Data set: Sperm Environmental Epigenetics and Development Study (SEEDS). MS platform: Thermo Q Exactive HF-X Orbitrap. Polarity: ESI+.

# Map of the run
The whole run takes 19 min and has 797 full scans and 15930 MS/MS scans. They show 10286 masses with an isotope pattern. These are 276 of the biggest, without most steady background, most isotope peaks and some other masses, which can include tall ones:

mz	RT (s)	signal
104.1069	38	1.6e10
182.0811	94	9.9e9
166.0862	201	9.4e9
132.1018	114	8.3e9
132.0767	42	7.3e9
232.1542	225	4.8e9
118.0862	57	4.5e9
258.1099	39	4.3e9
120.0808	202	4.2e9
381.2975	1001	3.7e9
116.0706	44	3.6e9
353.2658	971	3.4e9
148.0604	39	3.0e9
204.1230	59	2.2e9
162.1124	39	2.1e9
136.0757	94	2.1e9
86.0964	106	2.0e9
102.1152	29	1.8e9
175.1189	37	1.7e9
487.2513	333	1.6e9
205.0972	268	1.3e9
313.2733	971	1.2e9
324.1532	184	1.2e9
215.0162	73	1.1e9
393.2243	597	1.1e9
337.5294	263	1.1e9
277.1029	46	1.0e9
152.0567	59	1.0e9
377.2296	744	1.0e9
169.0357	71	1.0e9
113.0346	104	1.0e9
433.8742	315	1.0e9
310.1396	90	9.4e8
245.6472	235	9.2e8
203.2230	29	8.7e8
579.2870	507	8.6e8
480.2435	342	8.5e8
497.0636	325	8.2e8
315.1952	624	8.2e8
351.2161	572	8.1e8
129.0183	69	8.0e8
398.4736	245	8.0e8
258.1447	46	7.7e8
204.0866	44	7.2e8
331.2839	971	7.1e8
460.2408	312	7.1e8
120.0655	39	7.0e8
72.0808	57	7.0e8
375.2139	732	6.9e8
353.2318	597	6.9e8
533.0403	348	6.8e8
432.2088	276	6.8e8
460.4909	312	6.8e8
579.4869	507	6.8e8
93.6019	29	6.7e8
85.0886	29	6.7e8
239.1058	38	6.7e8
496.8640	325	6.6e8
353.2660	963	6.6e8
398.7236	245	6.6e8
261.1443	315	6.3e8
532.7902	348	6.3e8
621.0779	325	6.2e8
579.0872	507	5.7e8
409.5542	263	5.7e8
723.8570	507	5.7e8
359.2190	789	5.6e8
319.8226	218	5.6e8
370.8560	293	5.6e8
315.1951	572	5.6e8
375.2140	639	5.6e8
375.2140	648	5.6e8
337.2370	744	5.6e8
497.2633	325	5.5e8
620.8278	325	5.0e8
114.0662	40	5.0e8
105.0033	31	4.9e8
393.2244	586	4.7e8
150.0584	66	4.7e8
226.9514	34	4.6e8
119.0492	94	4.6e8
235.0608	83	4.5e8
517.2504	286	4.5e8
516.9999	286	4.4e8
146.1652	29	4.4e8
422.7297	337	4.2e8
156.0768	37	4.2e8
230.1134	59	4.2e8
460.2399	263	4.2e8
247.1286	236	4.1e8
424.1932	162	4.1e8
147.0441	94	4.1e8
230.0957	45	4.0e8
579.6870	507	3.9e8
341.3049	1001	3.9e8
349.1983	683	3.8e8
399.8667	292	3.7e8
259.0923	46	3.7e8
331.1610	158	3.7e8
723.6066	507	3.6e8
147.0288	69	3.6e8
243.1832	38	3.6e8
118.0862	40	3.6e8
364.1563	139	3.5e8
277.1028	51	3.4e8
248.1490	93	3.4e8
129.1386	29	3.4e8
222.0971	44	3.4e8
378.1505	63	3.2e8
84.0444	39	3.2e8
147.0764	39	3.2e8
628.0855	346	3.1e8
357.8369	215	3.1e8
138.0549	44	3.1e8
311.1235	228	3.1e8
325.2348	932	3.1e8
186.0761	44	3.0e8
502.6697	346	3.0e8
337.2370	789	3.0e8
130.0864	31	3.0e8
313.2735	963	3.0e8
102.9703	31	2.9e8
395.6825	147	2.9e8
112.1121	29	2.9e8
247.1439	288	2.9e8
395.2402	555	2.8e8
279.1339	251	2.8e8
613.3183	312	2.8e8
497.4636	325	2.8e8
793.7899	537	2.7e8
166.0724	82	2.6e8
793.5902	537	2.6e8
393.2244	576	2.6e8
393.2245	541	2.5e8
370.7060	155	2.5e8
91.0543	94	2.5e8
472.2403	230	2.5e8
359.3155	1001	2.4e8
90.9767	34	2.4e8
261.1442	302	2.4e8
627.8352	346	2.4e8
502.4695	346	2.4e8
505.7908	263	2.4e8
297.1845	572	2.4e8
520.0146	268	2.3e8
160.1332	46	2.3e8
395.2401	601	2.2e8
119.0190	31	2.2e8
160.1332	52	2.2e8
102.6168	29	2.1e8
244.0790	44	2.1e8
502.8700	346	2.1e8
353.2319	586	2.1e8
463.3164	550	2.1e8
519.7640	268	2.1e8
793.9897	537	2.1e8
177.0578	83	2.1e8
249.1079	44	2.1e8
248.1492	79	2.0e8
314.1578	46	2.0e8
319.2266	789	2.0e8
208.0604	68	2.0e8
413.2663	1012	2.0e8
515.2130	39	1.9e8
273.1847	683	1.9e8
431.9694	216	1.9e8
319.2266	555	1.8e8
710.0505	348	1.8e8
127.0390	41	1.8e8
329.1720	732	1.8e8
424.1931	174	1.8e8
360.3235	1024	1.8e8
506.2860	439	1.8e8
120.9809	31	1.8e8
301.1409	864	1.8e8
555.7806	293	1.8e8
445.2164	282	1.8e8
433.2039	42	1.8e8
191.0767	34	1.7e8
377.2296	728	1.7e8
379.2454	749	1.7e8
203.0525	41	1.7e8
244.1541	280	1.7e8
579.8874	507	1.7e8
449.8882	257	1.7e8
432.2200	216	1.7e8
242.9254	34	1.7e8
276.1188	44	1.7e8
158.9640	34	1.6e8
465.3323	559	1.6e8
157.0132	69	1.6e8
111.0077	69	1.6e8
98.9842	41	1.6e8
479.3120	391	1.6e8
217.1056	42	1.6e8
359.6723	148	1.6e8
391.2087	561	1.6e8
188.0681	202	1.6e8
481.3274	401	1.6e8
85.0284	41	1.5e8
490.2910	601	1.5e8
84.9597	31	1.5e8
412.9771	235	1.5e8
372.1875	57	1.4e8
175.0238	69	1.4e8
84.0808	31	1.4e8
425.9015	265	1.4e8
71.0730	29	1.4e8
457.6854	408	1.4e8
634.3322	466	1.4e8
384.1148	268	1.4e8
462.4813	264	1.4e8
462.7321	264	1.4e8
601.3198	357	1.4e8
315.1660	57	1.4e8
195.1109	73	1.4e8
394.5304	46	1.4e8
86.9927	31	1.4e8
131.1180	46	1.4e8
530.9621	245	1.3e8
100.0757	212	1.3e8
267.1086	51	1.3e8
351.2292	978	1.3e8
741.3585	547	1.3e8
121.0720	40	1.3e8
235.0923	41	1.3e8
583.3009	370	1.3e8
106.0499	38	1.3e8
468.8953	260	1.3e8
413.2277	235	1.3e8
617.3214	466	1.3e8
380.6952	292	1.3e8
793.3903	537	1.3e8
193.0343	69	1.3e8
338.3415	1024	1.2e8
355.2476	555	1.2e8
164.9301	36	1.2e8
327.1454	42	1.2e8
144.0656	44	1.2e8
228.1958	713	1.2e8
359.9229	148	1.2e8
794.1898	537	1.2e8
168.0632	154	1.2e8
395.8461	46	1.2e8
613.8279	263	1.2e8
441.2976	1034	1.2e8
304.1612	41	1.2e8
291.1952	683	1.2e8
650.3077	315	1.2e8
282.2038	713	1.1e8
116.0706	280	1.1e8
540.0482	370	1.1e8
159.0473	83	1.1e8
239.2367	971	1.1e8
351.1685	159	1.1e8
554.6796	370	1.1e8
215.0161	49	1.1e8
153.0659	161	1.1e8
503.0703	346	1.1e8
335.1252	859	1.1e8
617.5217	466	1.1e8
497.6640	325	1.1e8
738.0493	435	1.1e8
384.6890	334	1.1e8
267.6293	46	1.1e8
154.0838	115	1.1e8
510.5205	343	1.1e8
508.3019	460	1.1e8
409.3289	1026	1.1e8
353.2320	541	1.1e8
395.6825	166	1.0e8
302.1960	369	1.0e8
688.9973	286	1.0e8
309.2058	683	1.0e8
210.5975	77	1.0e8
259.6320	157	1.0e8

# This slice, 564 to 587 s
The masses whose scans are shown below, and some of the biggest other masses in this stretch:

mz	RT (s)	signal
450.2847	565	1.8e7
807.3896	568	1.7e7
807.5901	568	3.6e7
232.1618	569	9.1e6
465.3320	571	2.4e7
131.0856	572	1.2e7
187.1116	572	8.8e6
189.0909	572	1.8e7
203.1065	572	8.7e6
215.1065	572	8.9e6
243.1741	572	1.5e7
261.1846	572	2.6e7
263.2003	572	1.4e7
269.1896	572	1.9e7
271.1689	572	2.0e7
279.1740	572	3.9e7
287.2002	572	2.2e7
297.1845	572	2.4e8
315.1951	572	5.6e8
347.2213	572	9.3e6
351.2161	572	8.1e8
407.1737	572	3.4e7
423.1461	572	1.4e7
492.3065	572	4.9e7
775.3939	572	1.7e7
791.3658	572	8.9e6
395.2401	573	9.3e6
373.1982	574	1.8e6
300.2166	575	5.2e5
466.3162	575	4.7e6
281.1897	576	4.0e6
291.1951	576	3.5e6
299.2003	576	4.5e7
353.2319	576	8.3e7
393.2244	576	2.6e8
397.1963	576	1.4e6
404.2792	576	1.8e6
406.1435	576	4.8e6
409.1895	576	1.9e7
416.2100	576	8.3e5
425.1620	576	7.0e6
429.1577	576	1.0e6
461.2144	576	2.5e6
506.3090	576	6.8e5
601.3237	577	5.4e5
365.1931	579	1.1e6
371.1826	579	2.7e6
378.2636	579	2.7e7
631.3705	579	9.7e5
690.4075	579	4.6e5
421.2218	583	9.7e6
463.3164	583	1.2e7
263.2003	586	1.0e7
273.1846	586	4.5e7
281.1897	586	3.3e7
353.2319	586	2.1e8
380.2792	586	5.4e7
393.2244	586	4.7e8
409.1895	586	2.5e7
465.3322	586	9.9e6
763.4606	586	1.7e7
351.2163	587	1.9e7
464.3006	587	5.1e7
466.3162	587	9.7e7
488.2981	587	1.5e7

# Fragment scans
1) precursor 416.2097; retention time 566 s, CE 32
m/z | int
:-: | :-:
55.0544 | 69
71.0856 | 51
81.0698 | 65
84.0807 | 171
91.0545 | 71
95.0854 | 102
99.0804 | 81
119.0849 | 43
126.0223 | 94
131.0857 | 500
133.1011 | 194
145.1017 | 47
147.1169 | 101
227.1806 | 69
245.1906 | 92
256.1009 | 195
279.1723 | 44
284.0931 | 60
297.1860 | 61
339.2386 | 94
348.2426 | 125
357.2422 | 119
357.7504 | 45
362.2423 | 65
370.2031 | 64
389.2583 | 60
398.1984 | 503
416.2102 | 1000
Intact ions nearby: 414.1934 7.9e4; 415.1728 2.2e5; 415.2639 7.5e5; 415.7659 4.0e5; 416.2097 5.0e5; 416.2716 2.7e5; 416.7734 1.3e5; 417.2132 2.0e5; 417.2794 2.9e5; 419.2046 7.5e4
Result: Ion formula probably C20H34NO6S+. The spectrum may be mixed.
Annotated peaks: 416.2102: C20H34NO6S+ precursor; 398.1984: C20H32NO5S+; 256.1009: C12H18NO3S+; 245.1906: C17H25O+; 147.1169: C11H15+; 145.1017: C11H13+; 133.1011: C10H13+; 131.0857: C10H11+; 126.0223: C2H8NO3S+; 119.0849: C9H11+; 99.0804: C6H11O+; 95.0854: C7H11+; 91.0545: C7H7+; 84.0807: C5H10N+; 81.0698: C6H9+; 71.0856: C5H11+; 55.0544: C4H7+

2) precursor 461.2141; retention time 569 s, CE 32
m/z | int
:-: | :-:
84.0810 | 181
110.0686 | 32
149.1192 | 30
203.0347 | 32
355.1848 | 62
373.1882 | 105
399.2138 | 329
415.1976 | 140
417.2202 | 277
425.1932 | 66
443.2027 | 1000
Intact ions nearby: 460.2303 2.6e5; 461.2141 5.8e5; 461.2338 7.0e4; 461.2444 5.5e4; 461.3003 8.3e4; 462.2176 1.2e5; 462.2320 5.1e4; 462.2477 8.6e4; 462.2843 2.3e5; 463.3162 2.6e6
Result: Level 4: C21H29N6O6+.
Annotated peaks: 443.2027: C21H27N6O5+; 425.1932: C21H25N6O4+; 399.2138: C20H27N6O3+; 373.1882: C19H25N4O4+; 84.0810: C5H10N+

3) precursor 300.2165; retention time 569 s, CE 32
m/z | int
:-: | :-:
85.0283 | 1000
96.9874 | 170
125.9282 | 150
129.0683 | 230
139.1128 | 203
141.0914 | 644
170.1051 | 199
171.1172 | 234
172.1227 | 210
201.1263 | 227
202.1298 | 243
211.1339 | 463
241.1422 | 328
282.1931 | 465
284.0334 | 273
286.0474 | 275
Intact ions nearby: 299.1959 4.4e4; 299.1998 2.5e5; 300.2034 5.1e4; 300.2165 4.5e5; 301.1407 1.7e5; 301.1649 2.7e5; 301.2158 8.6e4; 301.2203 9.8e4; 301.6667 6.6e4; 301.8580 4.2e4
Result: Mass differences fit C3H9N to 241.1422. Small ions: 141.0914 C8H13O2+, 85.0283 C4H5O2+.

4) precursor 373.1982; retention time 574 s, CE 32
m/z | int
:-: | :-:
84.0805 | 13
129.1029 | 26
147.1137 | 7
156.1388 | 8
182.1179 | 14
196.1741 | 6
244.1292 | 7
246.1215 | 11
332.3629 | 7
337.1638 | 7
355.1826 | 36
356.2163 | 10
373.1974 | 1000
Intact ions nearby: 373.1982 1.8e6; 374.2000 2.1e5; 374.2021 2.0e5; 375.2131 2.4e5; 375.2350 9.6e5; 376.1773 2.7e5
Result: Small ions: 156.1388 C9H18NO+, 129.1029 C6H13N2O+, 84.0805 C5H10N+.

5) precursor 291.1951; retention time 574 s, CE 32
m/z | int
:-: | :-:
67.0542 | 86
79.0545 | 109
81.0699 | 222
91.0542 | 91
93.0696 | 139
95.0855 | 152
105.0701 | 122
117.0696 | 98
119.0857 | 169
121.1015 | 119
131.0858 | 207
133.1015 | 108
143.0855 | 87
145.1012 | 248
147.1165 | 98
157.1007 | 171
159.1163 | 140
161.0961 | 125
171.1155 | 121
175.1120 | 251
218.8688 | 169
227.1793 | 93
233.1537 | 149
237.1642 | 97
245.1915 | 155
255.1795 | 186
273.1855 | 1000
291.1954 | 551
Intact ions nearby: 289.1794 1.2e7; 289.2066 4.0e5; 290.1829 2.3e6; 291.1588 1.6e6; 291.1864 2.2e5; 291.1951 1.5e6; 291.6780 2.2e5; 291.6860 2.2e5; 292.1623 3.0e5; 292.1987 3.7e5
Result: The ion is C18H27O3+.
Annotated peaks: 291.1954: C18H27O3+ precursor; 273.1855: C18H25O2+; 237.1642: C18H21+; 233.1537: C15H21O2+; 227.1793: C17H23+; 175.1120: C12H15O+; 161.0961: C11H13O+; 159.1163: C12H15+; 157.1007: C12H13+; 147.1165: C11H15+; 145.1012: C11H13+; 143.0855: C11H11+; 133.1015: C10H13+; 131.0858: C10H11+; 121.1015: C9H13+; 119.0857: C9H11+; 117.0696: C9H9+; 105.0701: C8H9+; 95.0855: C7H11+; 93.0696: C7H9+; 91.0542: C7H7+; 81.0699: C6H9+; 79.0545: C6H7+; 67.0542: C5H7+

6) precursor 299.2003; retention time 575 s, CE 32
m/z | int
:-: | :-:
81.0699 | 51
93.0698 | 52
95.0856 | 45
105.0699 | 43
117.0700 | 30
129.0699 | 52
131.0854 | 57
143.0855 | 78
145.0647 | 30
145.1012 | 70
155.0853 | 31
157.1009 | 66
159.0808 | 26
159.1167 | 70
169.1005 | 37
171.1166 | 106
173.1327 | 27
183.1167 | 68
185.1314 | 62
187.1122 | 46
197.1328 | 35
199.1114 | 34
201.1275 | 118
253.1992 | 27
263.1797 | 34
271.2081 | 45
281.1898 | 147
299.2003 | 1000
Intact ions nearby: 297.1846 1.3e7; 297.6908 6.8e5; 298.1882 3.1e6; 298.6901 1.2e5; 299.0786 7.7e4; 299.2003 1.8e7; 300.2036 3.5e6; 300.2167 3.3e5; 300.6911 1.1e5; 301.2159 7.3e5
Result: The ion is C20H27O2+.
Annotated peaks: 299.2003: C20H27O2+ precursor; 281.1898: C20H25O+; 263.1797: C20H23+; 201.1275: C14H17O+; 199.1114: C14H15O+; 197.1328: C15H17+; 187.1122: C13H15O+; 183.1167: C14H15+; 173.1327: C13H17+; 171.1166: C13H15+; 169.1005: C13H13+; 159.1167: C12H15+; 159.0808: C11H11O+; 157.1009: C12H13+; 155.0853: C12H11+; 145.1012: C11H13+; 145.0647: C10H9O+; 143.0855: C11H11+; 131.0854: C10H11+; 129.0699: C10H9+; 117.0700: C9H9+; 105.0699: C8H9+; 95.0856: C7H11+; 93.0698: C7H9+; 81.0699: C6H9+

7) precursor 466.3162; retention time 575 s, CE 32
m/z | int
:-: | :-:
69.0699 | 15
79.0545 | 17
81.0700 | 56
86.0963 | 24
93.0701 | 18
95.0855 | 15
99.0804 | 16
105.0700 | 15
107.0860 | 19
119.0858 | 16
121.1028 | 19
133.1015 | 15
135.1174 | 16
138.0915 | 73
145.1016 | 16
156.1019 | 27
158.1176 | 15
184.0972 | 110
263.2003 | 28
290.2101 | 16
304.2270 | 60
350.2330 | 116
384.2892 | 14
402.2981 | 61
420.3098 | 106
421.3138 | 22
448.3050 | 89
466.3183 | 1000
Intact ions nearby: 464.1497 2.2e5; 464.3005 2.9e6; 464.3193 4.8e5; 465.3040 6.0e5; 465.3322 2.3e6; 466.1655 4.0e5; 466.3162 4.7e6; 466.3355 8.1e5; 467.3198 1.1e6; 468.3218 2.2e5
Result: The ion is C26H44NO6+.
Annotated peaks: 466.3183: C26H44NO6+ precursor; 448.3050: C26H42NO5+; 420.3098: C25H42NO4+; 384.2892: C25H38NO2+; 350.2330: C20H32NO4+; 304.2270: C19H30NO2+; 263.2003: C17H27O2+; 184.0972: C9H14NO3+; 158.1176: C8H16NO2+; 156.1019: C8H14NO2+; 145.1016: C11H13+; 138.0915: C8H12NO+; 135.1174: C10H15+; 133.1015: C10H13+; 119.0858: C9H11+; 107.0860: C8H11+; 105.0700: C8H9+; 99.0804: C6H11O+; 95.0855: C7H11+; 93.0701: C7H9+; 86.0963: C5H12N+; 81.0700: C6H9+; 79.0545: C6H7+; 69.0699: C5H9+

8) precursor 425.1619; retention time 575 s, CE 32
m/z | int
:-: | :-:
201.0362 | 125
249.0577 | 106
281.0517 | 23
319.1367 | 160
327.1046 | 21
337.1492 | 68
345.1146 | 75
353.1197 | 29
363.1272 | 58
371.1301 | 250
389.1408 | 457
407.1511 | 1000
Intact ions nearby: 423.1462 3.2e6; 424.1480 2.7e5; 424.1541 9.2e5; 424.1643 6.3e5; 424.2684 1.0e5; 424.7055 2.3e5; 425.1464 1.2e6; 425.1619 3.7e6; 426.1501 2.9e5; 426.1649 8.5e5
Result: Mass differences fit H2O to 407.1511, 2 H2O to 389.1408, 3 H2O to 371.1301. Formula candidates: C20H26N4NaO3S+, score 0.11.

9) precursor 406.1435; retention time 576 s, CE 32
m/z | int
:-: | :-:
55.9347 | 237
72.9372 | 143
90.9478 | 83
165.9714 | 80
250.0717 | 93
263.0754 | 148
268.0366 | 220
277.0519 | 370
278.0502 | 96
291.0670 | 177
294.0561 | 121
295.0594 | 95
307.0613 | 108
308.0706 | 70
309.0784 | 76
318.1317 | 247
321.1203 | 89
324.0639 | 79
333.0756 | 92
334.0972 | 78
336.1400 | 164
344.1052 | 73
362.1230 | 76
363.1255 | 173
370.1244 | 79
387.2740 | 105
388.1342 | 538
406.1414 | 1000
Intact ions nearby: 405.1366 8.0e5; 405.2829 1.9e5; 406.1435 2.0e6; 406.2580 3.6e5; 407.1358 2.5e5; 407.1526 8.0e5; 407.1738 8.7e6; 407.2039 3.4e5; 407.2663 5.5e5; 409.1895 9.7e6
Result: Mass differences fit H2O to 388.1342.

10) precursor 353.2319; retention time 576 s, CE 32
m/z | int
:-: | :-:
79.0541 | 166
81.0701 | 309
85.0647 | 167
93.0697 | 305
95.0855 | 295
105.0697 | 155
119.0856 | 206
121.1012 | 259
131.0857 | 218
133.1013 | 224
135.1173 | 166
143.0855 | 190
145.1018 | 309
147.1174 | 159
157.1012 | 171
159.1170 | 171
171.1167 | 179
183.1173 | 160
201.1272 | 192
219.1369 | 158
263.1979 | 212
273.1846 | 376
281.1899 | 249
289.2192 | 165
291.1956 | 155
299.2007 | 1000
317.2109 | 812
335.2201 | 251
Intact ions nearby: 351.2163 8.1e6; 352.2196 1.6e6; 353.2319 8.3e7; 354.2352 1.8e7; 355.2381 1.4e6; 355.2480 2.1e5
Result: The ion is C20H33O5+.
Annotated peaks: 317.2109: C20H29O3+; 299.2007: C20H27O2+; 291.1956: C18H27O3+; 281.1899: C20H25O+; 273.1846: C18H25O2+; 183.1173: C14H15+; 171.1167: C13H15+; 159.1170: C12H15+; 157.1012: C12H13+; 147.1174: C11H15+; 145.1018: C11H13+; 143.0855: C11H11+; 135.1173: C10H15+; 133.1013: C10H13+; 131.0857: C10H11+; 121.1012: C9H13+; 119.0856: C9H11+; 105.0697: C8H9+; 95.0855: C7H11+; 93.0697: C7H9+; 85.0647: C5H9O+; 81.0701: C6H9+; 79.0541: C6H7+

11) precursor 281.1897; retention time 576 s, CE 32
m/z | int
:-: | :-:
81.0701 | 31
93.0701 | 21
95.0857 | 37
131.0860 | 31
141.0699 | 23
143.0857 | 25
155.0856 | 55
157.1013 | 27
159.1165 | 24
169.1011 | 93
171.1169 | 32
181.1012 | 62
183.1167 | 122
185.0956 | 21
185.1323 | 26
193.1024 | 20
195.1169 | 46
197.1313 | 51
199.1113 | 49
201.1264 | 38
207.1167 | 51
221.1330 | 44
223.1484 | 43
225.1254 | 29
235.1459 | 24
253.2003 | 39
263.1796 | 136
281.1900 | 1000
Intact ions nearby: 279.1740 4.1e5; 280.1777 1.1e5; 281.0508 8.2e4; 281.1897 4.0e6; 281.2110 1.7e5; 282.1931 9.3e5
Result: The ion is C20H25O+.
Annotated peaks: 281.1900: C20H25O+ precursor; 263.1796: C20H23+; 223.1484: C17H19+; 221.1330: C17H17+; 207.1167: C16H15+; 199.1113: C14H15O+; 195.1169: C15H15+; 185.1323: C14H17+; 185.0956: C13H13O+; 183.1167: C14H15+; 181.1012: C14H13+; 171.1169: C13H15+; 169.1011: C13H13+; 159.1165: C12H15+; 157.1013: C12H13+; 155.0856: C12H11+; 143.0857: C11H11+; 141.0699: C11H9+; 131.0860: C10H11+; 95.0857: C7H11+; 93.0701: C7H9+; 81.0701: C6H9+

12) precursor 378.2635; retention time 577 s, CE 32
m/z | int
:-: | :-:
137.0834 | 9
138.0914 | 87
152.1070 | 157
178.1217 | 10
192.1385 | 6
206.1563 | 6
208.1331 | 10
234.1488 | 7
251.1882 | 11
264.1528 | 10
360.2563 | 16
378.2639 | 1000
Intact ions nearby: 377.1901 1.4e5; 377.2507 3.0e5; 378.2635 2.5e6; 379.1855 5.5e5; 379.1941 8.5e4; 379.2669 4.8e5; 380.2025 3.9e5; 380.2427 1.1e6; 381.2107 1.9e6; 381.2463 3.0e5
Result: The ion is C22H36NO4+.
Annotated peaks: 378.2639: C22H36NO4+ precursor; 234.1488: C14H20NO2+; 208.1331: C12H18NO2+; 152.1070: C9H14NO+; 138.0914: C8H12NO+

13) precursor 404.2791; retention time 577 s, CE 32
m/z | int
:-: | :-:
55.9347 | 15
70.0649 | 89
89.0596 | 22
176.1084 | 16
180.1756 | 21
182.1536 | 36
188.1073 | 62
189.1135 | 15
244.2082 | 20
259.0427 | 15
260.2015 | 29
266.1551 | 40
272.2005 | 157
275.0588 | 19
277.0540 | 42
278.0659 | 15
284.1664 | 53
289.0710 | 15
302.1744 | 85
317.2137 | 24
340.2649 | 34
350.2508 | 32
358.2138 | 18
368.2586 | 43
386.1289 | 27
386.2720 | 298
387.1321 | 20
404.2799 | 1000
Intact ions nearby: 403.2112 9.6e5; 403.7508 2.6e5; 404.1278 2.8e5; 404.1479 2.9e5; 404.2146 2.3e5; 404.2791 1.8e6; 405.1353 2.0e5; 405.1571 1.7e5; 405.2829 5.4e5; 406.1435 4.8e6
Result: Ion formula probably C24H38NO4+.
Annotated peaks: 404.2799: C24H38NO4+ precursor; 368.2586: C24H34NO2+; 340.2649: C23H34NO+; 302.1744: C18H24NO3+; 272.2005: C18H26NO+; 260.2015: C17H26NO+; 188.1073: C12H14NO+; 182.1536: C11H20NO+; 180.1756: C12H22N+; 70.0649: C4H8N+

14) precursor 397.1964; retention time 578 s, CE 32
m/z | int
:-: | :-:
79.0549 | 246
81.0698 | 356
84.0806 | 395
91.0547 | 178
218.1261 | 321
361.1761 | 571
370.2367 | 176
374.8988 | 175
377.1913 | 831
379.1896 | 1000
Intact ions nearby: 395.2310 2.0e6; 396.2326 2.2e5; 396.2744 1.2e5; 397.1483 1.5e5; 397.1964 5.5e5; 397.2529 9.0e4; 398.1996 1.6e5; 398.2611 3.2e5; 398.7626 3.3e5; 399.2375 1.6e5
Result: Mass differences fit HF to 377.1913, 2 H2O to 361.1761. Small ions: 91.0547 C7H7+, 84.0806 C5H10N+, 81.0698 C6H9+.

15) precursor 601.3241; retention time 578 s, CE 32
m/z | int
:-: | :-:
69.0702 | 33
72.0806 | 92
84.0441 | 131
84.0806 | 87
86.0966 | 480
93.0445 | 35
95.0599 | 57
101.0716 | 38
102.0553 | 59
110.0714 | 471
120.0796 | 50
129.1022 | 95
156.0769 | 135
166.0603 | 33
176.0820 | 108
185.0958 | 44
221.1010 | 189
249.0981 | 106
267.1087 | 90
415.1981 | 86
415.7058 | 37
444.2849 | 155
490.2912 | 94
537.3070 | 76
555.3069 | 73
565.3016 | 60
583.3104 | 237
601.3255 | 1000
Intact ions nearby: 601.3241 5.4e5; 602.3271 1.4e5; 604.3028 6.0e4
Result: Mass differences fit CH2O2 + H2O to 537.3070. Small ions: 156.0769 C6H10N3O2+, 129.1022 C6H13N2O+, 110.0714 C5H8N3+, 102.0553 C4H8NO2+, 101.0716 C4H9N2O+, 95.0599 C5H7N2+, 93.0445 C5H5N2+, 86.0966 C5H12N+, 84.0806 C5H10N+, 84.0441 C4H6NO+, 72.0806 C4H10N+, 69.0702 C5H9+.

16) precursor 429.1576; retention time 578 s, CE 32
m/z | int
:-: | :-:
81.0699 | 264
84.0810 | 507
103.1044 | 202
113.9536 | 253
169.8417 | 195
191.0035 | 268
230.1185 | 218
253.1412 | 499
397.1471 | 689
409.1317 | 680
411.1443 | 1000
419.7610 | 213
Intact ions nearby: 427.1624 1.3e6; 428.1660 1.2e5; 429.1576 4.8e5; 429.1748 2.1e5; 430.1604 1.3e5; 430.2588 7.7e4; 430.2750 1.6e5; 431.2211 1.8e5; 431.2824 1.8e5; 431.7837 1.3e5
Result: Small ions: 84.0810 C5H10N+, 81.0699 C6H9+.

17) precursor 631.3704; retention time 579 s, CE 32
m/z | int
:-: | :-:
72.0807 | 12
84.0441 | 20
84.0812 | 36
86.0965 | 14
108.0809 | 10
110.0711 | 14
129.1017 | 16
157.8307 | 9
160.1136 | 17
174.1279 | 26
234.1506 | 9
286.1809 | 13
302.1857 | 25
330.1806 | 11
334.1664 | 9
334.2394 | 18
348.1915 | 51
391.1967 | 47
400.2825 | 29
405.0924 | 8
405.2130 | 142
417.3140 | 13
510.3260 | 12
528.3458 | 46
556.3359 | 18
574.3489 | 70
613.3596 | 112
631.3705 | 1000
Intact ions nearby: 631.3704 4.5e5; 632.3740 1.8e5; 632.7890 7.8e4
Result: Mass differences fit H2O to 613.3596. Small ions: 174.1279 C12H16N+, 110.0711 C5H8N3+, 108.0809 C7H10N+, 86.0965 C5H12N+, 84.0812 C5H10N+, 84.0441 C4H6NO+, 72.0807 C4H10N+. Formula candidates: C33H51N4O8+, score 0.34.

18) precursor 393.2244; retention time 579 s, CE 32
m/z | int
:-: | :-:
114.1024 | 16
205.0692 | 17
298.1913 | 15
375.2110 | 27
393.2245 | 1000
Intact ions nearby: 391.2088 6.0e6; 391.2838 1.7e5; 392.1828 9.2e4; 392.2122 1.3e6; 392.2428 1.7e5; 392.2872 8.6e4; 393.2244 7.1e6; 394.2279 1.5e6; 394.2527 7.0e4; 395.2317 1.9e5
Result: Ion formula probably C20H34NaO6+.

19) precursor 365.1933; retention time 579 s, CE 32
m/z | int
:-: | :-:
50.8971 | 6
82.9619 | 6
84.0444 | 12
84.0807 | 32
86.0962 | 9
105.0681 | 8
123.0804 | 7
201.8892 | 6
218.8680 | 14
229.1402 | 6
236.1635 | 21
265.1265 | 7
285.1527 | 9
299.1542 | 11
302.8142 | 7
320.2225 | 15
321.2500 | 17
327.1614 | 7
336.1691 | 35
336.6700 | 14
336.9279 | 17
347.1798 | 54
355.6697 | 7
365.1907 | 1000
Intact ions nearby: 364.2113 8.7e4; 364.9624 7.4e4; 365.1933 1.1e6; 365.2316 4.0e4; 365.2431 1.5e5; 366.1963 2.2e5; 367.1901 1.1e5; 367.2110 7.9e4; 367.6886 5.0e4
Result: Small ions: 123.0804 C8H11O+, 86.0962 C5H12N+, 84.0807 C5H10N+, 84.0444 C4H6NO+.

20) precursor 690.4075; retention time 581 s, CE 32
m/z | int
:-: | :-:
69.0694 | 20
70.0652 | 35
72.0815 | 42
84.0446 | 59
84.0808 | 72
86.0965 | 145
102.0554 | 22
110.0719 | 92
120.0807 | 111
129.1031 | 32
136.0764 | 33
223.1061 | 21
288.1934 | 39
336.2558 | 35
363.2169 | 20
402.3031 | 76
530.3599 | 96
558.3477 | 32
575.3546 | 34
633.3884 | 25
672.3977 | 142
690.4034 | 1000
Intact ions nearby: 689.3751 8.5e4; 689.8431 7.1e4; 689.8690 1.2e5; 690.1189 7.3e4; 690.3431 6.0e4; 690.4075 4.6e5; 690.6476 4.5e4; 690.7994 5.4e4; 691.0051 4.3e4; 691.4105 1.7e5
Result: Mass differences fit H2O to 672.3977. Small ions: 136.0764 C8H10NO+, 120.0807 C8H10N+, 102.0554 C4H8NO2+, 86.0965 C5H12N+, 84.0808 C5H10N+, 84.0446 C4H6NO+, 70.0652 C4H8N+, 69.0694 C5H9+. The spectrum may be mixed.

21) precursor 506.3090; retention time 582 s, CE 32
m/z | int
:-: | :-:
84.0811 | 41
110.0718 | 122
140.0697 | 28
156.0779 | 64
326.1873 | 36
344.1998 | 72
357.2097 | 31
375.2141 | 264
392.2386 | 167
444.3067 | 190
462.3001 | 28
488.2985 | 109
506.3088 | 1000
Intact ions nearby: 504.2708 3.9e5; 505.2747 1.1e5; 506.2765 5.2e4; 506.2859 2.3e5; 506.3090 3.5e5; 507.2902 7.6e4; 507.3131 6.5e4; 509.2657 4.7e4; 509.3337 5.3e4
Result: Ion formula probably C26H45NNaO7+. This ion alone may not settle the call.
Annotated peaks: 506.3088: C26H45NNaO7+ precursor; 488.2985: C26H43NNaO6+; 375.2141: C20H32NaO5+; 156.0779: C9H11NNa+; 84.0811: C5H10N+

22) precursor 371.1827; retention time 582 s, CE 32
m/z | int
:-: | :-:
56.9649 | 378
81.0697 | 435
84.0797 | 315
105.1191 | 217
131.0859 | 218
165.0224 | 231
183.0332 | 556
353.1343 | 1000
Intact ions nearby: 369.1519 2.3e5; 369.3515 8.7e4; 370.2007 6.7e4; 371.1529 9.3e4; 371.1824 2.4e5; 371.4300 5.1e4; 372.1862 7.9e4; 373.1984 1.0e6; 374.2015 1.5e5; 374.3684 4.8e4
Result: Small ions: 131.0859 C10H11+, 81.0697 C6H9+.

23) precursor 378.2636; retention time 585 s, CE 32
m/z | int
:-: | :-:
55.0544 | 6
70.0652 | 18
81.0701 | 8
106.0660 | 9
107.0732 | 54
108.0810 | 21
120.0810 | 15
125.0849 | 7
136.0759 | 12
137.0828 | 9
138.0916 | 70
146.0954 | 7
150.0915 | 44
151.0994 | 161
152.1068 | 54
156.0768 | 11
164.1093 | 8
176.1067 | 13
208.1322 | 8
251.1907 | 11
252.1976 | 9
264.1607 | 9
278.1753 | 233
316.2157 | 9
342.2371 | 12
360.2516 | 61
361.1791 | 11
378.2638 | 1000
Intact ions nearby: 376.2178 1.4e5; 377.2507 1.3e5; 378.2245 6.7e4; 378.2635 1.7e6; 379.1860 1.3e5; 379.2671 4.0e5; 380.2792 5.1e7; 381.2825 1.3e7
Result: The ion is C22H36NO4+.
Annotated peaks: 378.2638: C22H36NO4+ precursor; 278.1753: C16H24NO3+; 176.1067: C11H14NO+; 152.1068: C9H14NO+; 151.0994: C9H13NO+•; 150.0915: C9H12NO+; 138.0916: C8H12NO+; 136.0759: C8H10NO+; 120.0810: C8H10N+; 108.0810: C7H10N+; 107.0732: C7H9N+•; 70.0652: C4H8N+

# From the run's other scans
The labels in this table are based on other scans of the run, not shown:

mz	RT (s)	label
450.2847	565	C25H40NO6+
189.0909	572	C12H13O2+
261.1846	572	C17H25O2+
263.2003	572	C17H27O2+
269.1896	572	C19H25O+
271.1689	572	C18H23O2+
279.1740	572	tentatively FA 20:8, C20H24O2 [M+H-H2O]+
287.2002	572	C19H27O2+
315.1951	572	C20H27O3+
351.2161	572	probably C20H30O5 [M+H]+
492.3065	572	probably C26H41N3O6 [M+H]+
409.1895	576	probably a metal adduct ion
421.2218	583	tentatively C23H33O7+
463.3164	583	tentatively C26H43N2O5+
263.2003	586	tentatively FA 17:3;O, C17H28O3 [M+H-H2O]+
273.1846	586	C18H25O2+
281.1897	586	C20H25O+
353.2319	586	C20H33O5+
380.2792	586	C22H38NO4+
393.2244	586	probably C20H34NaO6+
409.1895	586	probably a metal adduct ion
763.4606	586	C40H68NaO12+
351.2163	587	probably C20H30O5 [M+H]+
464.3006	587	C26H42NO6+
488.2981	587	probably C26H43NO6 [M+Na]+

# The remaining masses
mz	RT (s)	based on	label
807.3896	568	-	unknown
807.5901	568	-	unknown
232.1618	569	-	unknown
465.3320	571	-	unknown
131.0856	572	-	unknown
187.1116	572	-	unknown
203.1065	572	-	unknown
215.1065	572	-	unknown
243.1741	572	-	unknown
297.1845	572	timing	probably [M+H]+ of the molecule that gives 279.1740 (tentatively FA 20:8)
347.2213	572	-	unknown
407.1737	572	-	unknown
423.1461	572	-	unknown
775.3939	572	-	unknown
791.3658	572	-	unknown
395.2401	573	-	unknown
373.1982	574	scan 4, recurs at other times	unknown (perhaps background, or a peak's tail)
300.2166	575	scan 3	unknown
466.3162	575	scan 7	C26H44NO6+
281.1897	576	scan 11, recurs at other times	C20H25O+ (perhaps background, or a peak's tail)
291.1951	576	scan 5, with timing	C18H27O3+, probably an in-source fragment of the molecule that gives 353.2319 (C20H33O5+)
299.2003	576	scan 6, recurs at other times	C20H27O2+ (perhaps background, or a peak's tail)
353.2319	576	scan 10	C20H33O5+
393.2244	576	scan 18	tentatively C20H34NaO6+
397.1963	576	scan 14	unknown
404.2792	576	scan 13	tentatively C24H38NO4+
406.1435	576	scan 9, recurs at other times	unknown (perhaps background, or a peak's tail)
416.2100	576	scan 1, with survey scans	probably an isotope peak of 415.2064, and not the ion that its scan alone suggests
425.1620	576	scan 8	unknown
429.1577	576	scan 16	unknown
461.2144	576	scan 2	C21H29N6O6+
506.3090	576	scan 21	tentatively C26H45NNaO7+
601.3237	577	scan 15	unknown
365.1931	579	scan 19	unknown
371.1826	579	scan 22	unknown
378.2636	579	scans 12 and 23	C22H36NO4+
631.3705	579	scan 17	unknown
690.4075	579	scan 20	unknown
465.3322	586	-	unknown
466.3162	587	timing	probably [M+H]+ of the molecule that gives 488.2981 (C26H43NO6)

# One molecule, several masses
- At 572 s, 2 masses probably come from one molecule, tentatively FA 20:8 (C20H24O2): 279.1740 [M+H-H2O]+ and 297.1845 [M+H]+.
- At 587 s, 2 masses probably come from one molecule, C26H43NO6: 488.2981 [M+Na]+ and 466.3162 [M+H]+.